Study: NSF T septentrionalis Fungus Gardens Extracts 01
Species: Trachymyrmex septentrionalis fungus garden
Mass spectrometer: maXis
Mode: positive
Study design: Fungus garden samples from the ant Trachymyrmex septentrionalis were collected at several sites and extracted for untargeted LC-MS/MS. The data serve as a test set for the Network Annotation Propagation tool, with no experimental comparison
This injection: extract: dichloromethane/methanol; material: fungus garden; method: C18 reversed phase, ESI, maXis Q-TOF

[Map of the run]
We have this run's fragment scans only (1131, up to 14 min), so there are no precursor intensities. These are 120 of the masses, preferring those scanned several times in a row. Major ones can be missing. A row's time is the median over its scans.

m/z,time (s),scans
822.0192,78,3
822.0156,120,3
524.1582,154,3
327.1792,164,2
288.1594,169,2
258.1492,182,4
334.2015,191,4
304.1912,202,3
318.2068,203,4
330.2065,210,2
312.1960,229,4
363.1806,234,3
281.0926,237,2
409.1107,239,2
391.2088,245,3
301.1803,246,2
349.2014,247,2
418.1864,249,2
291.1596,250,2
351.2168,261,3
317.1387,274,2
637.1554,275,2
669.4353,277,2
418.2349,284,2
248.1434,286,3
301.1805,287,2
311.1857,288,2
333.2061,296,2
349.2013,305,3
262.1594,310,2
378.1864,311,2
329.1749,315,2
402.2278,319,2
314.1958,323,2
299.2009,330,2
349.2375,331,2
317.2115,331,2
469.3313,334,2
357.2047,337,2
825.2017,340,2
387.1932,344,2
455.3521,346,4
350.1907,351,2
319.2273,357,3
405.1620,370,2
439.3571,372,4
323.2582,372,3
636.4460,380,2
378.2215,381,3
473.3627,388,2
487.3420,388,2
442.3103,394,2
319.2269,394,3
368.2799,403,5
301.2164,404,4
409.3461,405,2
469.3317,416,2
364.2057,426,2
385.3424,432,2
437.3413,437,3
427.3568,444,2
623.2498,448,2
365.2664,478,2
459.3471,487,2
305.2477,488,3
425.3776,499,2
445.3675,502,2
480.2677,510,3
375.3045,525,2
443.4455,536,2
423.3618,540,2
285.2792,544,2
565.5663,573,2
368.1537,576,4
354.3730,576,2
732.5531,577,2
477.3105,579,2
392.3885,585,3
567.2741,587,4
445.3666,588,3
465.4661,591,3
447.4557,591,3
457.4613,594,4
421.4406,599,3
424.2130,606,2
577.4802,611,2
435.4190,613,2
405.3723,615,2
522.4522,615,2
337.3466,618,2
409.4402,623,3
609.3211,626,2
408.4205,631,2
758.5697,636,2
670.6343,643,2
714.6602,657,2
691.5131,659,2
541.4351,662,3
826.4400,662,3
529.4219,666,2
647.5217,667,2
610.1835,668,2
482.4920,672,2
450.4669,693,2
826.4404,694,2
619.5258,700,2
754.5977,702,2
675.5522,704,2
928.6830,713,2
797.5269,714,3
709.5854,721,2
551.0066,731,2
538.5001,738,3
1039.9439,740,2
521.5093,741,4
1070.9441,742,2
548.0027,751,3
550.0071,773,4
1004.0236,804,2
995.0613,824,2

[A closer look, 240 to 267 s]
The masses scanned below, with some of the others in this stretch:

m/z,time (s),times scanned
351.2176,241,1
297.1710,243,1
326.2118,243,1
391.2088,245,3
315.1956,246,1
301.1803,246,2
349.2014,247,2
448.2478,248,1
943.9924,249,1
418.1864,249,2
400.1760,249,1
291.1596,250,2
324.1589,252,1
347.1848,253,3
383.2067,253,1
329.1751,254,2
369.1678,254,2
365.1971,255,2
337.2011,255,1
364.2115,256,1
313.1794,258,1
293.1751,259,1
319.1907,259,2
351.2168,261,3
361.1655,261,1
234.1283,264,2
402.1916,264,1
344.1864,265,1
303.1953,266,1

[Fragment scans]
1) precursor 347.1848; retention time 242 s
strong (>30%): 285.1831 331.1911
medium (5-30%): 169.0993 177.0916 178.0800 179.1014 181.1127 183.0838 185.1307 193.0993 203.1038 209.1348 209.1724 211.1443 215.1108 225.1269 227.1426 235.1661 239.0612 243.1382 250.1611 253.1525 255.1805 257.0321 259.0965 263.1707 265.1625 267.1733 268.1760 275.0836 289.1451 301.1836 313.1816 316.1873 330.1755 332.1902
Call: C20H27O5+; most likely C20H26O5 as [M+H]+. No structure assigned.

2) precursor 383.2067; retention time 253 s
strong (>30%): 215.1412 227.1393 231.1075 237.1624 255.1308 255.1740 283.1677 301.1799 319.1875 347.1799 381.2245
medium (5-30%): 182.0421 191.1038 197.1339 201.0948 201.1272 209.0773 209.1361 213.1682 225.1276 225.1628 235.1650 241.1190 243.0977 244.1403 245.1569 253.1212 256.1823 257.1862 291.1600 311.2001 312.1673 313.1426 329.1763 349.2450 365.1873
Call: C20H31O7+; most likely C20H30O7 as [M+H]+. No structure assigned.

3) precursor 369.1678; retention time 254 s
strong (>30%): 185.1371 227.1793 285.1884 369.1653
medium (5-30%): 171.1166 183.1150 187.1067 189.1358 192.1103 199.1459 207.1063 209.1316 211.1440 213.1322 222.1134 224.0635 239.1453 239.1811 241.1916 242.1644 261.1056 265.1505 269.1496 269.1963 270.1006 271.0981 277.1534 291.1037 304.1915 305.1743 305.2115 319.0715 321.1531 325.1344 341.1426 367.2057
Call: This mass peaks at the same time as that of scan 1, and the two masses fit one molecule, C20H26O5, as [M+H]+ there and [M+Na]+ here. The ion is then C20H26NaO5+.

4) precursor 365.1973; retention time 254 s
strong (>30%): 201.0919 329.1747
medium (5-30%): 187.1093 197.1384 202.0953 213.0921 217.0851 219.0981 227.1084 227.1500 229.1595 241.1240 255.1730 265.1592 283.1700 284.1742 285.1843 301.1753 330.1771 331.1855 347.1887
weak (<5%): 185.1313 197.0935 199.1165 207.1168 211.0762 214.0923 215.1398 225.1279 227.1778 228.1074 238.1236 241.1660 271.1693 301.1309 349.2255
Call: The ion is C20H29O6+. A better scan would help confirm this.

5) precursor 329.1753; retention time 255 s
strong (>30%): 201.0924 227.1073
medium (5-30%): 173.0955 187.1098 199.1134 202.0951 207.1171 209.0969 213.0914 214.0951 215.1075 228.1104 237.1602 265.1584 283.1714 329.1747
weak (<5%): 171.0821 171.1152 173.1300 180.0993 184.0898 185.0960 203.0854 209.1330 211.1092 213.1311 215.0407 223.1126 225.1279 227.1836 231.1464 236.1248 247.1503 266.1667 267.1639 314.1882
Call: This mass peaks at the same time as that of scan 1, and the two masses fit one molecule, C20H26O5, as [M+H]+ there and [M+H-H2O]+ here. The ion is then C20H25O4+.

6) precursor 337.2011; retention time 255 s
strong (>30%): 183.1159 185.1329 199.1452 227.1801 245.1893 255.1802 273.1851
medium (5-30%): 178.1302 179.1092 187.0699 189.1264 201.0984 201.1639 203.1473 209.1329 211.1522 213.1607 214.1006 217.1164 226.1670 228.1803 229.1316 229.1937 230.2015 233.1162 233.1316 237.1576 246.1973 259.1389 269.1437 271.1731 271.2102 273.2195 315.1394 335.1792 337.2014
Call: Tentative composition C19H29O5+.

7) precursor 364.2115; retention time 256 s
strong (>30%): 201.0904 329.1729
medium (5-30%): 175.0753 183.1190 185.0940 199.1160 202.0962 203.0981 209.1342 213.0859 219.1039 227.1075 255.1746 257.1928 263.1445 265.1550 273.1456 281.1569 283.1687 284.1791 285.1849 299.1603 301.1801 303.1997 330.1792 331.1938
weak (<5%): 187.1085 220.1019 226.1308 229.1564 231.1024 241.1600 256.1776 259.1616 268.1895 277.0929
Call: This mass peaks at the same time as that of scan 1, and the two masses fit one molecule, C20H26O5, as [M+H]+ there and [M+NH4]+ here. That would make the ion C20H30NO5+.
Peak formulas, by exact mass:
- 329.1729 C20H25O4+ (H2O + NH3 lost)
- 301.1801 C19H25O3+ (CH5NO2 lost)
- 285.1849 C19H25O2+ (CH5NO3 lost)
- 283.1687 C19H23O2+
- 268.1895 C15H26NO3+ (C5H4O2 lost)
- 255.1746 C18H23O+
- 231.1024 C14H15O3+
- 201.0904 C13H13O2+
- 175.0753 C11H11O2+

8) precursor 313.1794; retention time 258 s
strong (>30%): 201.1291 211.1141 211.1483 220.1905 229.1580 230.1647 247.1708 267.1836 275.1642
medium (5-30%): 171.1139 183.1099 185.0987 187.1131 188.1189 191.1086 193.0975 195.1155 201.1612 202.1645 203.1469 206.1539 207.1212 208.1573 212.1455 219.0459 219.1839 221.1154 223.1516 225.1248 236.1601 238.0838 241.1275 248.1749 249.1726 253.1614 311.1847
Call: The ion is C20H25O3+. Some main peaks are unassigned, so the spectrum may be mixed.

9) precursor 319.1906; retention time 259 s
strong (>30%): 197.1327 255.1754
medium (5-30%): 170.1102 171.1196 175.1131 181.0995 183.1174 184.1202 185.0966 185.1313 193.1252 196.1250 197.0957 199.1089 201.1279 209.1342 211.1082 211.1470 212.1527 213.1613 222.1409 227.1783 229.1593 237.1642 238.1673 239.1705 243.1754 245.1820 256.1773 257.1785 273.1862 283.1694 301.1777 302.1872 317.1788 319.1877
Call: The ion is C19H27O4+.
Peak formulas, by exact mass:
- 319.1877 C19H27O4+ precursor
- 283.1694 C19H23O2+ (2 H2O lost)
- 255.1754 C18H23O+ (CH2O2 + H2O lost)
- 237.1642 C18H21+
- 229.1593 C16H21O+ (C3H6O3 lost)
- 227.1783 C17H23+ (C2H4O4 lost)
- 211.1470 C16H19+
- 201.1279 C14H17O+
- 197.1327 C15H17+
- 196.1250 C15H16+•
- 185.1313 C14H17+
- 185.0966 C13H13O+
- 183.1174 C14H15+

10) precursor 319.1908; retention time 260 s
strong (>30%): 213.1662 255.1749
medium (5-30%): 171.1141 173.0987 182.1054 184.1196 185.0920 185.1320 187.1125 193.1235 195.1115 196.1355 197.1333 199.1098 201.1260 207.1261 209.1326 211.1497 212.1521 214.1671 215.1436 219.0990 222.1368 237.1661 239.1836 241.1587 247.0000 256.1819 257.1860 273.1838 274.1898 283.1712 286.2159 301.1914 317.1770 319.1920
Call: The ion is C19H27O4+.

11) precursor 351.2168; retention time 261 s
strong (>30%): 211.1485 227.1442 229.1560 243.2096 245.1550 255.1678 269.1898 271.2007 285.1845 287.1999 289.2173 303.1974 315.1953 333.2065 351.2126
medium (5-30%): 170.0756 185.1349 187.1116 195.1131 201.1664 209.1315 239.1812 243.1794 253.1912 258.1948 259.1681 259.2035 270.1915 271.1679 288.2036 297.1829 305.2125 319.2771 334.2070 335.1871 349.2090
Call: Mass differences fit H2O to 333.2065, 2 H2O to 315.1953, CH2O2 to 305.2125, CH2O2 + H2O to 287.1999. Candidate ion formulas, none certain: C20H31O5+ 0.92. If right, neutral C20H30O5, [M+H]+. Under C20H31O5+: assigned product ions: 333.2065 C20H29O4+, 315.1953 C20H27O3+, 289.2173 C19H29O2+, 287.1999 C19H27O2+, 285.1845 C19H25O2+, 271.1679 C18H23O2+, 269.1898 C19H25O+, 259.1681 C17H23O2+, 243.2096 C18H27+, 187.1116 C13H15O+. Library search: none.

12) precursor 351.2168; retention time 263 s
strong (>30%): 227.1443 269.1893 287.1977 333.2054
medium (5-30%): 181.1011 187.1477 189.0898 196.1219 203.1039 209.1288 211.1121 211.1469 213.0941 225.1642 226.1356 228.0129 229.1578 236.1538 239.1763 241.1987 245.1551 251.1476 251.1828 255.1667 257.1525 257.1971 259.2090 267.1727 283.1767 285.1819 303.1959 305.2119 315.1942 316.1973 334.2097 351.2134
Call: C20H31O5+; most likely C20H30O5 as [M+H]+. No structure assigned.

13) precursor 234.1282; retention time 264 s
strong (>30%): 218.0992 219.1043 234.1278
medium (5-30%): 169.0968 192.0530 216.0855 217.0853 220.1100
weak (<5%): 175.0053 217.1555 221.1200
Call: Tentative composition C17H16N+. This spectrum alone may not be enough to confirm it.

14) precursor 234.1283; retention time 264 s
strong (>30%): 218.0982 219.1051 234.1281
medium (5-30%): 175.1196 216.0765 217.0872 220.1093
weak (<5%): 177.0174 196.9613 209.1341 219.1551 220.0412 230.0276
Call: Tentative composition C17H16N+. This spectrum alone may not be enough to confirm it.

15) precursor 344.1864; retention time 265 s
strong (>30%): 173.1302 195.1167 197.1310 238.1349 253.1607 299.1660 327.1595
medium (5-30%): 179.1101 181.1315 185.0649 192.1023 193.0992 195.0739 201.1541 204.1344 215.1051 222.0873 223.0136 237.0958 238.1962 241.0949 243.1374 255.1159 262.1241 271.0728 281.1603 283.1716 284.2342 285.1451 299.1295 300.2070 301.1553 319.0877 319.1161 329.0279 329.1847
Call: The ion is C20H26NO4+. A better scan would help confirm this.

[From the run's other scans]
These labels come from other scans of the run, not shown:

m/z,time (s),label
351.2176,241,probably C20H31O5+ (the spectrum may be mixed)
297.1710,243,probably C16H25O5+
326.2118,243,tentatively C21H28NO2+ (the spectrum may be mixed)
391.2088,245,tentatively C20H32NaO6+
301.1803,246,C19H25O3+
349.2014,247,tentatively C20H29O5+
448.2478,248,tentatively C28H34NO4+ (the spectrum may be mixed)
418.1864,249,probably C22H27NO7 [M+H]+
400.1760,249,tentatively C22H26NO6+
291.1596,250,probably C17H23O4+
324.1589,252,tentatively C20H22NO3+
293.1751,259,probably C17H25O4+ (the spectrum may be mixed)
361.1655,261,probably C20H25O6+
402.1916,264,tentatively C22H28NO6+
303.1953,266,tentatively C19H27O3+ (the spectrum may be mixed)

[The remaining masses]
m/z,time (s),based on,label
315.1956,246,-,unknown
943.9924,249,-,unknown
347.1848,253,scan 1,probably C20H26O5 [M+H]+
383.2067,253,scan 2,probably C20H30O7 [M+H]+
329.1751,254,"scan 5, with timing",probably [M+H-H2O]+ of the molecule that gives 347.1848 (C20H26O5)
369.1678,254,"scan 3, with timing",probably [M+Na]+ of the molecule that gives 347.1848 (C20H26O5)
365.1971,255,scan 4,probably C20H29O6+
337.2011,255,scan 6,tentatively C19H29O5+
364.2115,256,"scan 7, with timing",probably [M+NH4]+ of the molecule that gives 347.1848 (C20H26O5)
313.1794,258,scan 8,probably C20H25O3+ (the spectrum may be mixed)
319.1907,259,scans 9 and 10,C19H27O4+
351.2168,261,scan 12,probably C20H30O5 [M+H]+
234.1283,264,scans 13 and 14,tentatively C17H16N+
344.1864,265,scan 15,probably C20H26NO4+

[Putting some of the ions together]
- At 253 s, 4 masses probably come from one molecule, C20H26O5: 347.1848 [M+H]+, 369.1678 [M+Na]+, 364.2115 [M+NH4]+ and 329.1751 [M+H-H2O]+.